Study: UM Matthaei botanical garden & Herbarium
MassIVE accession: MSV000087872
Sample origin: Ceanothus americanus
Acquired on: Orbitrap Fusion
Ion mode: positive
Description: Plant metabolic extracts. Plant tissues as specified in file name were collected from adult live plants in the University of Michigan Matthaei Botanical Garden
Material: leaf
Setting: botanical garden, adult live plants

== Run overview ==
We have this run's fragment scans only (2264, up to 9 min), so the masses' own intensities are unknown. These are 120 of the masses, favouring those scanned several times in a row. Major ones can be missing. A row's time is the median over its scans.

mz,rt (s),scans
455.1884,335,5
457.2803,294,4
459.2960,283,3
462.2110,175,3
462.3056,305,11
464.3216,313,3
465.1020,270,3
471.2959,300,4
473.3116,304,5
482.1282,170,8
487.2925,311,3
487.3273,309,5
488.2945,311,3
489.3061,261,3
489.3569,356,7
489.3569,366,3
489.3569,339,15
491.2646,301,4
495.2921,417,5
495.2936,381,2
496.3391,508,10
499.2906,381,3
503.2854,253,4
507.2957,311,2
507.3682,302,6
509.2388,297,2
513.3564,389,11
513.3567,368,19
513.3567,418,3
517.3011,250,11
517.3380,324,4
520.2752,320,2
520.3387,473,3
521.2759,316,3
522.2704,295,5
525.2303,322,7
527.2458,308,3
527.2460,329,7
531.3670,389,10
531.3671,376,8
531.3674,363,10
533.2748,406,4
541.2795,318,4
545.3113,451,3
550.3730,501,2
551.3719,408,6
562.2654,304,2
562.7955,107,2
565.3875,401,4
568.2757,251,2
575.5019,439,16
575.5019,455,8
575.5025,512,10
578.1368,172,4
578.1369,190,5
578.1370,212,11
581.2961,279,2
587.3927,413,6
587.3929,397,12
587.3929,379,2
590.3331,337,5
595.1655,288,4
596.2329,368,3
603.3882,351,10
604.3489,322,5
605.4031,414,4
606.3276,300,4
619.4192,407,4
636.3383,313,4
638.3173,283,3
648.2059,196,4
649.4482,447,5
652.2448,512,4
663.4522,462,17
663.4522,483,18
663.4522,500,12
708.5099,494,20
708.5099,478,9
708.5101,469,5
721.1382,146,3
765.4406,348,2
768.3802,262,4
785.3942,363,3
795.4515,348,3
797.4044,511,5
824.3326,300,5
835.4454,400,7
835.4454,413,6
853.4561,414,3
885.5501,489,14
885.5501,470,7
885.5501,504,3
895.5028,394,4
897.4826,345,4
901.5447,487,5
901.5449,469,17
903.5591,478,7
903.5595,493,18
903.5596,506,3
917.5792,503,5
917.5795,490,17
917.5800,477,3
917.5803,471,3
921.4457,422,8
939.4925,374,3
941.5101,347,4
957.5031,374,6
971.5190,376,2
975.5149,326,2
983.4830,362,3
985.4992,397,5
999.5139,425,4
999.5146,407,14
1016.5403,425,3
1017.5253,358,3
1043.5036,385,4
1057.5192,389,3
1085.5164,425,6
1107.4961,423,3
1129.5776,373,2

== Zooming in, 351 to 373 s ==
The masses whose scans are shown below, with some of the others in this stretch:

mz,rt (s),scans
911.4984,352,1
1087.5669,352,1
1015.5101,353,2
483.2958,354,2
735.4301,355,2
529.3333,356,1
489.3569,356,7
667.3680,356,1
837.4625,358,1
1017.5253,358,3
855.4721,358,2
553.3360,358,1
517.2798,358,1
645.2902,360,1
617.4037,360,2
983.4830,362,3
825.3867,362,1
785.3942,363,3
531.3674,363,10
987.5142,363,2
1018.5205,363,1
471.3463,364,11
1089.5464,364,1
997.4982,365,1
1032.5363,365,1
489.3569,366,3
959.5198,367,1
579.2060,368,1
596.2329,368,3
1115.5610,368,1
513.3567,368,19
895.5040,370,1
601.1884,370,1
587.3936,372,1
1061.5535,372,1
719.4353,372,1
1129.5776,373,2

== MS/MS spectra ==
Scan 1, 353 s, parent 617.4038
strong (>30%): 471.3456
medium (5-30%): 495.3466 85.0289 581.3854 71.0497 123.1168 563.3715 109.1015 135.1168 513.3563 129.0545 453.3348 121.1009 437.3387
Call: Likely formula C36H56O8 ([M+H]+, ion C36H57O8+). Confidence 0.79.
Ranked candidates for C36H56O8 [M+H]+:
- 20% CC1(C(=O)O)CCC2(C)CCC3(C)C(=CC(=O)C4C5(C)CCC(OC6CC(O)C(O)C(CO)O6)C(C)(C)C5CCC43C)C2C1
- 80% something else
Peak formulas, by exact mass:
- m/z 581.3854 C36H53O6+
- m/z 563.3715 C36H51O5+
- m/z 513.3563 C32H49O5+
- m/z 495.3466 C32H47O4+
- m/z 471.3456 C30H47O4+
- m/z 453.3348 C30H45O3+
- m/z 135.1168 C10H15+
- m/z 129.0545 C6H9O3+
- m/z 123.1168 C9H15+
- m/z 121.1009 C9H13+
- m/z 109.1015 C8H13+
- m/z 85.0289 C4H5O2+
- m/z 71.0497 C4H7O+

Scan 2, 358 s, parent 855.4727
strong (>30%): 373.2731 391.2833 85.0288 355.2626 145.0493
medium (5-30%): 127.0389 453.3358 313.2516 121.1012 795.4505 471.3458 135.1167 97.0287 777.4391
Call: Ion formula probably C44H71O16+. Confidence 0.77.
Peak formulas, by exact mass:
- m/z 795.4505 C42H67O14+
- m/z 777.4391 C42H65O13+
- m/z 471.3458 C30H47O4+
- m/z 453.3358 C30H45O3+
- m/z 391.2833 C24H39O4+
- m/z 373.2731 C24H37O3+
- m/z 355.2626 C24H35O2+
- m/z 313.2516 C22H33O+
- m/z 145.0493 C6H9O4+
- m/z 135.1167 C10H15+
- m/z 127.0389 C6H7O3+
- m/z 121.1012 C9H13+
- m/z 97.0287 C5H5O2+
- m/z 85.0288 C4H5O2+

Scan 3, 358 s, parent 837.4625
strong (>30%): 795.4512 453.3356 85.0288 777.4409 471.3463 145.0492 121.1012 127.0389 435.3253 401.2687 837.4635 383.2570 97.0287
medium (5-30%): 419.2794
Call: Ion formula probably C44H69O15+. Confidence 0.58.
Peak formulas, by exact mass:
- m/z 837.4635 precursor
- m/z 795.4512 C42H67O14+
- m/z 777.4409 C42H65O13+
- m/z 471.3463 C30H47O4+
- m/z 453.3356 C30H45O3+
- m/z 435.3253 C30H43O2+
- m/z 419.2794 C25H39O5+
- m/z 401.2687 C25H37O4+
- m/z 383.2570 C25H35O3+
- m/z 145.0492 C6H9O4+
- m/z 127.0389 C6H7O3+
- m/z 121.1012 C9H13+
- m/z 97.0287 C5H5O2+
- m/z 85.0288 C4H5O2+

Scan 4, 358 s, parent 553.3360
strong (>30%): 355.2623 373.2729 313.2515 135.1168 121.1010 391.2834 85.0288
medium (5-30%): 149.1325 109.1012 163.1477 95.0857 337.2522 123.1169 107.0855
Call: Ion formula probably C30H49O9+. Confidence 0.80.
Peak formulas, by exact mass:
- m/z 391.2834 C24H39O4+
- m/z 373.2729 C24H37O3+
- m/z 355.2623 C24H35O2+
- m/z 313.2515 C22H33O+
- m/z 163.1477 C12H19+
- m/z 149.1325 C11H17+
- m/z 135.1168 C10H15+
- m/z 123.1169 C9H15+
- m/z 121.1010 C9H13+
- m/z 109.1012 C8H13+
- m/z 107.0855 C8H11+
- m/z 95.0857 C7H11+
- m/z 85.0288 C4H5O2+

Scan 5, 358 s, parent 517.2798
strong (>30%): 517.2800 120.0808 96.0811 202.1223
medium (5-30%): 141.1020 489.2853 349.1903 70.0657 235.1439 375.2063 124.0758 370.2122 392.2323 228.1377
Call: Likely formula C30H36N4O4 ([M+H]+, ion C30H37N4O4+). Confidence 0.89. Likely class: Carboxylic acids and derivatives.
Peak formulas, by exact mass:
- m/z 517.2800 precursor
- m/z 489.2853 C29H37N4O3+
- m/z 392.2323 C24H30N3O2+
- m/z 375.2063 C24H27N2O2+
- m/z 370.2122 C21H28N3O3+
- m/z 349.1903 C22H25N2O2+
- m/z 235.1439 C13H19N2O2+
- m/z 228.1377 C15H18NO+
- m/z 202.1223 C13H16NO+
- m/z 141.1020 C7H13N2O+
- m/z 124.0758 C7H10NO+
- m/z 120.0808 C8H10N+
- m/z 96.0811 C6H10N+
- m/z 70.0657 C4H8N+

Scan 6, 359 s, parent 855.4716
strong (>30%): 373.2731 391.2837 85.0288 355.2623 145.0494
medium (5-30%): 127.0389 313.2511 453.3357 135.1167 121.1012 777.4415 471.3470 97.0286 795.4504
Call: Ion formula probably C44H71O16+. Confidence 0.77.
Peak formulas, by exact mass:
- m/z 795.4504 C42H67O14+
- m/z 777.4415 C42H65O13+
- m/z 471.3470 C30H47O4+
- m/z 453.3357 C30H45O3+
- m/z 391.2837 C24H39O4+
- m/z 373.2731 C24H37O3+
- m/z 355.2623 C24H35O2+
- m/z 145.0494 C6H9O4+
- m/z 135.1167 C10H15+
- m/z 127.0389 C6H7O3+
- m/z 121.1012 C9H13+
- m/z 97.0286 C5H5O2+
- m/z 85.0288 C4H5O2+

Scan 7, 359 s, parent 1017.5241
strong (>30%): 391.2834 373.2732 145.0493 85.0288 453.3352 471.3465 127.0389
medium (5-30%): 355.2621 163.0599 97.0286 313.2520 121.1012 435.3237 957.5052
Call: Ion formula C50H81O21+; adduct and structure open. Confidence 0.98.
Peak formulas, by exact mass:
- m/z 957.5052 C48H77O19+
- m/z 471.3465 C30H47O4+
- m/z 453.3352 C30H45O3+
- m/z 391.2834 C24H39O4+
- m/z 373.2732 C24H37O3+
- m/z 355.2621 C24H35O2+
- m/z 313.2520 C22H33O+
- m/z 163.0599 C6H11O5+
- m/z 145.0493 C6H9O4+
- m/z 127.0389 C6H7O3+
- m/z 121.1012 C9H13+
- m/z 97.0286 C5H5O2+
- m/z 85.0288 C4H5O2+

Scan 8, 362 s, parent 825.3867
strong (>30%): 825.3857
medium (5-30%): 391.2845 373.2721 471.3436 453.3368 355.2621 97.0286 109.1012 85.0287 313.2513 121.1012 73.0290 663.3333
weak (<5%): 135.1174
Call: Likely formula C39H62O17 ([M+Na]+, ion C39H62NaO17+). Another ion of the same compound would help confirm this. Confidence 0.72.
Peak formulas, by exact mass:
- m/z 825.3857 precursor
- m/z 663.3333 C33H52NaO12+
- m/z 471.3436 C28H48NaO4+
- m/z 453.3368 C30H45O3+
- m/z 391.2845 C24H39O4+
- m/z 135.1174 C10H15+
- m/z 121.1012 C9H13+
- m/z 109.1012 C8H13+
- m/z 97.0286 C5H5O2+
- m/z 85.0287 C4H5O2+
- m/z 73.0290 C3H5O2+

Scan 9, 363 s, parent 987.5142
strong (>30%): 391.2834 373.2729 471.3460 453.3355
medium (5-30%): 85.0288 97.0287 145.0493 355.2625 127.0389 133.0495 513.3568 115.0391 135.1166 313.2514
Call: Likely formula C49H78O20 ([M+H]+, ion C49H79O20+). Confidence 0.95.
Peak formulas, by exact mass:
- m/z 513.3568 C32H49O5+
- m/z 471.3460 C30H47O4+
- m/z 453.3355 C30H45O3+
- m/z 391.2834 C24H39O4+
- m/z 373.2729 C24H37O3+
- m/z 355.2625 C24H35O2+
- m/z 313.2514 C22H33O+
- m/z 145.0493 C6H9O4+
- m/z 135.1166 C10H15+
- m/z 133.0495 C5H9O4+
- m/z 127.0389 C6H7O3+
- m/z 115.0391 C5H7O3+
- m/z 97.0287 C5H5O2+
- m/z 85.0288 C4H5O2+

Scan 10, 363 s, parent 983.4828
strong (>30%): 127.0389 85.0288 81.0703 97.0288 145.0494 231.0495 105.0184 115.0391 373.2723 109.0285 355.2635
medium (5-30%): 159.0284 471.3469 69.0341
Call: Ion formula probably C47H76NaO20+. Another ion of the same compound would help confirm this. Confidence 0.58.
Peak formulas, by exact mass:
- m/z 355.2635 C24H35O2+
- m/z 231.0495 C9H11O7+
- m/z 159.0284 C6H7O5+
- m/z 145.0494 C6H9O4+
- m/z 127.0389 C6H7O3+
- m/z 115.0391 C5H7O3+
- m/z 109.0285 C6H5O2+
- m/z 105.0184 C3H5O4+
- m/z 97.0288 C5H5O2+
- m/z 85.0288 C4H5O2+
- m/z 81.0703 C6H9+
- m/z 69.0341 C4H5O+

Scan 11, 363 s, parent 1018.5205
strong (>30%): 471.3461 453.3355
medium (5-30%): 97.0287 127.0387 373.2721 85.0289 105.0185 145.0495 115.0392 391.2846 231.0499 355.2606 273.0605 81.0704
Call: Likely formula C49H76O21 ([M+NH4]+, ion C49H80NO21+). Confidence 0.99.
Peak formulas, by exact mass:
- m/z 471.3461 C30H47O4+
- m/z 453.3355 C30H45O3+
- m/z 391.2846 C24H39O4+
- m/z 373.2721 C24H37O3+
- m/z 273.0605 C11H13O8+
- m/z 231.0499 C9H11O7+
- m/z 145.0495 C6H9O4+
- m/z 127.0387 C6H7O3+
- m/z 115.0392 C5H7O3+
- m/z 105.0185 C3H5O4+
- m/z 97.0287 C5H5O2+
- m/z 85.0289 C4H5O2+
- m/z 81.0704 C6H9+

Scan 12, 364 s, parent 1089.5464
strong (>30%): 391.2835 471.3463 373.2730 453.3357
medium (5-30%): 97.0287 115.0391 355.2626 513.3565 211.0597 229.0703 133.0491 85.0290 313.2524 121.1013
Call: Likely formula C53H84O23 ([M+H]+, ion C53H85O23+). Confidence 0.84. Likely class: Prenol lipids.
Peak formulas, by exact mass:
- m/z 513.3565 C32H49O5+
- m/z 471.3463 C30H47O4+
- m/z 453.3357 C30H45O3+
- m/z 391.2835 C24H39O4+
- m/z 373.2730 C24H37O3+
- m/z 355.2626 C24H35O2+
- m/z 313.2524 C22H33O+
- m/z 229.0703 C10H13O6+
- m/z 211.0597 C10H11O5+
- m/z 133.0491 C5H9O4+
- m/z 121.1013 C9H13+
- m/z 115.0391 C5H7O3+
- m/z 97.0287 C5H5O2+
- m/z 85.0290 C4H5O2+

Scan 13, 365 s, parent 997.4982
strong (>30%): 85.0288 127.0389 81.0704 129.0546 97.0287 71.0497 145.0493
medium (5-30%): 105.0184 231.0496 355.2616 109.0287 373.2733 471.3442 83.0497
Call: Small ions: 109.0287 C6H5O2+, 105.0184 C3H5O4+, 97.0287 C5H5O2+, 85.0288 C4H5O2+, 83.0497 C5H7O+, 81.0704 C6H9+, 71.0497 C4H7O+.

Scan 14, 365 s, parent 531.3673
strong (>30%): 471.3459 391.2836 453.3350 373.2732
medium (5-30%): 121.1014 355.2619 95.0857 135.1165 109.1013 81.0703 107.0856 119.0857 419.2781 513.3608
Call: Ion formula C32H51O6+; adduct and structure open. Confidence 0.98.
Peak formulas, by exact mass:
- m/z 471.3459 C30H47O4+
- m/z 453.3350 C30H45O3+
- m/z 419.2781 C25H39O5+
- m/z 391.2836 C24H39O4+
- m/z 373.2732 C24H37O3+
- m/z 355.2619 C24H35O2+
- m/z 135.1165 C10H15+
- m/z 121.1014 C9H13+
- m/z 119.0857 C9H11+
- m/z 109.1013 C8H13+
- m/z 107.0856 C8H11+
- m/z 95.0857 C7H11+
- m/z 81.0703 C6H9+

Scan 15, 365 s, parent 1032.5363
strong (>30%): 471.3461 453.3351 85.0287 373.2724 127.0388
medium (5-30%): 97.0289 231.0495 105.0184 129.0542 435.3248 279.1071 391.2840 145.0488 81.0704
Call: Likely formula C50H78O21 ([M+NH4]+, ion C50H82NO21+). Confidence 0.92.
Peak formulas, by exact mass:
- m/z 471.3461 C30H47O4+
- m/z 453.3351 C30H45O3+
- m/z 435.3248 C30H43O2+
- m/z 391.2840 C24H39O4+
- m/z 373.2724 C24H37O3+
- m/z 279.1071 C11H19O8+
- m/z 231.0495 C9H11O7+
- m/z 145.0488 C6H9O4+
- m/z 129.0542 C6H9O3+
- m/z 127.0388 C6H7O3+
- m/z 105.0184 C3H5O4+
- m/z 97.0289 C5H5O2+
- m/z 85.0287 C4H5O2+
- m/z 81.0704 C6H9+

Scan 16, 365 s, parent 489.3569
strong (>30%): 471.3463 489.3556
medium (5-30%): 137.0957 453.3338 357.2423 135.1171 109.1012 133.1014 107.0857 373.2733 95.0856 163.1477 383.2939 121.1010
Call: Ion formula C30H49O5+; adduct and structure open. Confidence 1.00.
Peak formulas, by exact mass:
- m/z 489.3556 precursor
- m/z 471.3463 C30H47O4+
- m/z 383.2939 C26H39O2+
- m/z 373.2733 C24H37O3+
- m/z 357.2423 C23H33O3+
- m/z 163.1477 C12H19+
- m/z 137.0957 C9H13O+
- m/z 135.1171 C10H15+
- m/z 133.1014 C10H13+
- m/z 121.1010 C9H13+
- m/z 109.1012 C8H13+
- m/z 107.0857 C8H11+
- m/z 95.0856 C7H11+

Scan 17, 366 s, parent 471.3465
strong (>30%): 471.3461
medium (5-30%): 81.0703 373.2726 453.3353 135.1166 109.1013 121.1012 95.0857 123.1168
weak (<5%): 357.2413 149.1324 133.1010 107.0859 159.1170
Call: Ion formula C30H47O4+; adduct and structure open. May be an in-source fragment. Confidence 1.00.
Peak formulas, by exact mass:
- m/z 471.3461 precursor
- m/z 453.3353 C30H45O3+
- m/z 373.2726 C24H37O3+
- m/z 357.2413 C23H33O3+
- m/z 159.1170 C12H15+
- m/z 149.1324 C11H17+
- m/z 135.1166 C10H15+
- m/z 133.1010 C10H13+
- m/z 123.1168 C9H15+
- m/z 121.1012 C9H13+
- m/z 109.1013 C8H13+
- m/z 107.0859 C8H11+
- m/z 95.0857 C7H11+
- m/z 81.0703 C6H9+

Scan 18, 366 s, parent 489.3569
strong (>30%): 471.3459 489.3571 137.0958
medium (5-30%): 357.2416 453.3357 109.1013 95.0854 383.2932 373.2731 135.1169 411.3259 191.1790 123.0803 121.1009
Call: Ion formula C30H49O5+; adduct and structure open. Confidence 1.00.
Peak formulas, by exact mass:
- m/z 489.3571 precursor
- m/z 471.3459 C30H47O4+
- m/z 453.3357 C30H45O3+
- m/z 411.3259 C28H43O2+
- m/z 383.2932 C26H39O2+
- m/z 373.2731 C24H37O3+
- m/z 357.2416 C23H33O3+
- m/z 191.1790 C14H23+
- m/z 137.0958 C9H13O+
- m/z 135.1169 C10H15+
- m/z 123.0803 C8H11O+
- m/z 121.1009 C9H13+
- m/z 109.1013 C8H13+
- m/z 95.0854 C7H11+

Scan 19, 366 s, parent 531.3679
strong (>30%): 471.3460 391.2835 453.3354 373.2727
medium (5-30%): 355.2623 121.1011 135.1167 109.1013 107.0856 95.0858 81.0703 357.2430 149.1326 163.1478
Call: Ion formula C32H51O6+; adduct and structure open. Confidence 0.98.
Peak formulas, by exact mass:
- m/z 471.3460 C30H47O4+
- m/z 453.3354 C30H45O3+
- m/z 391.2835 C24H39O4+
- m/z 373.2727 C24H37O3+
- m/z 357.2430 C23H33O3+
- m/z 355.2623 C24H35O2+
- m/z 163.1478 C12H19+
- m/z 149.1326 C11H17+
- m/z 135.1167 C10H15+
- m/z 121.1011 C9H13+
- m/z 109.1013 C8H13+
- m/z 107.0856 C8H11+
- m/z 95.0858 C7H11+
- m/z 81.0703 C6H9+

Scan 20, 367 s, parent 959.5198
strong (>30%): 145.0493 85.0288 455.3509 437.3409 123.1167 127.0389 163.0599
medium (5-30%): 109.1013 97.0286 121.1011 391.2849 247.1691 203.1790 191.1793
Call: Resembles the [M+H]+ spectrum of Mogroside III (CC(CCC(OC1OC(COC2OC(CO)C(O)C(O)C2O)C(O)C(O)C1O)C(C)(C)O)C1CCC2(C)C3CC=C4C(CCC(OC5OC(CO)C(O)C(O)C5O)C4(C)C)C3(C)C(O)CC12C, m/z 963.5523); the precursor differs by -H4. That gives C48H78O19 ([M+H]+). Treat the relationship as a lead only.
Peak formulas, by exact mass:
- m/z 455.3509 C30H47O3+
- m/z 437.3409 C30H45O2+
- m/z 203.1790 C15H23+
- m/z 191.1793 C14H23+
- m/z 163.0599 C6H11O5+
- m/z 145.0493 C6H9O4+
- m/z 127.0389 C6H7O3+
- m/z 123.1167 C9H15+
- m/z 121.1011 C9H13+
- m/z 109.1013 C8H13+
- m/z 97.0286 C5H5O2+
- m/z 85.0288 C4H5O2+

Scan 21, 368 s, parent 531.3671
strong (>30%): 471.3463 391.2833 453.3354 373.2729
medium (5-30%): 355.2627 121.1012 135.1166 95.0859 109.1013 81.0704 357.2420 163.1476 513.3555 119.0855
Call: Ion formula C32H51O6+; adduct and structure open. Confidence 0.98.
Peak formulas, by exact mass:
- m/z 513.3555 C32H49O5+
- m/z 471.3463 C30H47O4+
- m/z 453.3354 C30H45O3+
- m/z 391.2833 C24H39O4+
- m/z 373.2729 C24H37O3+
- m/z 357.2420 C23H33O3+
- m/z 355.2627 C24H35O2+
- m/z 163.1476 C12H19+
- m/z 135.1166 C10H15+
- m/z 121.1012 C9H13+
- m/z 119.0855 C9H11+
- m/z 109.1013 C8H13+
- m/z 95.0859 C7H11+
- m/z 81.0704 C6H9+

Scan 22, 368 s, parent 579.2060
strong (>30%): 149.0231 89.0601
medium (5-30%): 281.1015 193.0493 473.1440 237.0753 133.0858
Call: Likely formula C28H34O13 ([M+H]+, ion C28H35O13+). Confidence 0.97.
Ranked candidates for C28H34O13 [M+H]+:
- 25% O=C(OCCOCCO)c1ccccc1C(=O)OCCOCCOC(=O)c1ccccc1C(=O)OCCOCCO
- 75% something else
Peak formulas, by exact mass:
- m/z 473.1440 C24H25O10+
- m/z 281.1015 C14H17O6+
- m/z 237.0753 C12H13O5+
- m/z 193.0493 C10H9O4+
- m/z 149.0231 C8H5O3+
- m/z 133.0858 C6H13O3+
- m/z 89.0601 C4H9O2+

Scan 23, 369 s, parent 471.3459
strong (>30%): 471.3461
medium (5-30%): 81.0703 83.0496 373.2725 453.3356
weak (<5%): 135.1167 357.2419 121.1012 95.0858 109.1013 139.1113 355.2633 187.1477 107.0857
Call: Ion formula C30H47O4+; adduct and structure open. Confidence 1.00.
Peak formulas, by exact mass:
- m/z 471.3461 precursor
- m/z 453.3356 C30H45O3+
- m/z 373.2725 C24H37O3+
- m/z 357.2419 C23H33O3+
- m/z 355.2633 C24H35O2+
- m/z 187.1477 C14H19+
- m/z 139.1113 C9H15O+
- m/z 135.1167 C10H15+
- m/z 121.1012 C9H13+
- m/z 109.1013 C8H13+
- m/z 107.0857 C8H11+
- m/z 95.0858 C7H11+
- m/z 83.0496 C5H7O+
- m/z 81.0703 C6H9+

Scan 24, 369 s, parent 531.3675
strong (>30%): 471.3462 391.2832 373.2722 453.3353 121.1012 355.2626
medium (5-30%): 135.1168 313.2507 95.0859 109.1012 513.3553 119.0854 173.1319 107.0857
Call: Ion formula C32H51O6+; adduct and structure open. Confidence 0.98.
Peak formulas, by exact mass:
- m/z 513.3553 C32H49O5+
- m/z 471.3462 C30H47O4+
- m/z 453.3353 C30H45O3+
- m/z 391.2832 C24H39O4+
- m/z 373.2722 C24H37O3+
- m/z 355.2626 C24H35O2+
- m/z 173.1319 C13H17+
- m/z 135.1168 C10H15+
- m/z 121.1012 C9H13+
- m/z 119.0854 C9H11+
- m/z 109.1012 C8H13+
- m/z 107.0857 C8H11+
- m/z 95.0859 C7H11+

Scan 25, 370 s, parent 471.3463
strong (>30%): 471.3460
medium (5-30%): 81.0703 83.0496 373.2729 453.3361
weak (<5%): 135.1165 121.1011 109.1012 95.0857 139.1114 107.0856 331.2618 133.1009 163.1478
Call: Ion formula C30H47O4+; adduct and structure open. Confidence 1.00.
Peak formulas, by exact mass:
- m/z 471.3460 precursor
- m/z 453.3361 C30H45O3+
- m/z 373.2729 C24H37O3+
- m/z 331.2618 C22H35O2+
- m/z 163.1478 C12H19+
- m/z 139.1114 C9H15O+
- m/z 135.1165 C10H15+
- m/z 133.1009 C10H13+
- m/z 121.1011 C9H13+
- m/z 109.1012 C8H13+
- m/z 107.0856 C8H11+
- m/z 95.0857 C7H11+
- m/z 83.0496 C5H7O+
- m/z 81.0703 C6H9+

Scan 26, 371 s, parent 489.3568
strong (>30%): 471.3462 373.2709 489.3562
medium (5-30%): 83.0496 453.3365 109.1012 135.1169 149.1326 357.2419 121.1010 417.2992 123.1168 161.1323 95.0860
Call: Ion formula C30H49O5+; adduct and structure open. Confidence 0.99.
Peak formulas, by exact mass:
- m/z 489.3562 precursor
- m/z 471.3462 C30H47O4+
- m/z 453.3365 C30H45O3+
- m/z 417.2992 C26H41O4+
- m/z 357.2419 C23H33O3+
- m/z 161.1323 C12H17+
- m/z 149.1326 C11H17+
- m/z 135.1169 C10H15+
- m/z 123.1168 C9H15+
- m/z 121.1010 C9H13+
- m/z 109.1012 C8H13+
- m/z 95.0860 C7H11+
- m/z 83.0496 C5H7O+

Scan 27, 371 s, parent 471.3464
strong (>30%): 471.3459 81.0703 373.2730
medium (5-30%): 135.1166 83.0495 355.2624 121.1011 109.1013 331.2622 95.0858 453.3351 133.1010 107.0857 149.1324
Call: Ion formula C30H47O4+; adduct and structure open. Confidence 1.00.
Peak formulas, by exact mass:
- m/z 471.3459 precursor
- m/z 453.3351 C30H45O3+
- m/z 373.2730 C24H37O3+
- m/z 355.2624 C24H35O2+
- m/z 331.2622 C22H35O2+
- m/z 149.1324 C11H17+
- m/z 135.1166 C10H15+
- m/z 133.1010 C10H13+
- m/z 121.1011 C9H13+
- m/z 109.1013 C8H13+
- m/z 107.0857 C8H11+
- m/z 95.0858 C7H11+
- m/z 83.0495 C5H7O+
- m/z 81.0703 C6H9+

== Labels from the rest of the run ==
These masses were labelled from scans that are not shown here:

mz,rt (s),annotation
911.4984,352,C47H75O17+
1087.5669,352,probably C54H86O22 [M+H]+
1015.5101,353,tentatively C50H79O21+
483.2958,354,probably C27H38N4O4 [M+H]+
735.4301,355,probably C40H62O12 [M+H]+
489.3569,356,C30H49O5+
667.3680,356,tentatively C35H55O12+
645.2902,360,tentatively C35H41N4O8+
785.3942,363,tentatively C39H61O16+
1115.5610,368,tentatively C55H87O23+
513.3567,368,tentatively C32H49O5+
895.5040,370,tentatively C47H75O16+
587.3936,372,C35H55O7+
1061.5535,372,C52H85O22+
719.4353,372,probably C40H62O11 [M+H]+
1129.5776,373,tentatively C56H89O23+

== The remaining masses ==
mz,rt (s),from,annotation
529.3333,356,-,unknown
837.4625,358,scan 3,tentatively C44H69O15+
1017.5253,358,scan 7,C50H81O21+
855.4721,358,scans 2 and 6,tentatively C44H71O16+
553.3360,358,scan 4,tentatively C30H49O9+
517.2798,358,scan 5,probably C30H36N4O4 [M+H]+
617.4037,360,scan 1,probably C36H56O8 [M+H]+
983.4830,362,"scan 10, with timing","tentatively C47H76NaO20+, though it may just be [M+H-H2O]+ of the molecule that gives 1018.5205 (C49H76O21)"
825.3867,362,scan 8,probably C39H62O17 [M+Na]+
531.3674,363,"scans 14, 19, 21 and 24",C32H51O6+
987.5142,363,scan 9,probably C49H78O20 [M+H]+
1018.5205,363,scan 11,probably C49H76O21 [M+NH4]+
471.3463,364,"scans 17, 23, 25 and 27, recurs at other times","C30H47O4+ (perhaps background, or a peak's tail)"
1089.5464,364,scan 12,probably C53H84O23 [M+H]+
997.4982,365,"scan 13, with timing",probably [M+H-H2O]+ of the molecule that gives 1032.5363 (C50H78O21)
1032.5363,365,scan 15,probably C50H78O21 [M+NH4]+
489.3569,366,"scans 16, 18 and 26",C30H49O5+
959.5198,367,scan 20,probably C48H78O19 [M+H]+
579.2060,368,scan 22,probably C28H34O13 [M+H]+
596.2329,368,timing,probably [M+NH4]+ of the molecule that gives 579.2060 (C28H34O13)
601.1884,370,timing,probably [M+Na]+ of the molecule that gives 579.2060 (C28H34O13)

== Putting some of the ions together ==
- At 365 s, 2 masses probably come from one molecule, C50H78O21: 1032.5363 [M+NH4]+ and 997.4982 [M+H-H2O]+.
- At 368 s, 3 masses probably come from one molecule, C28H34O13: 579.2060 [M+H]+, 601.1884 [M+Na]+ and 596.2329 [M+NH4]+.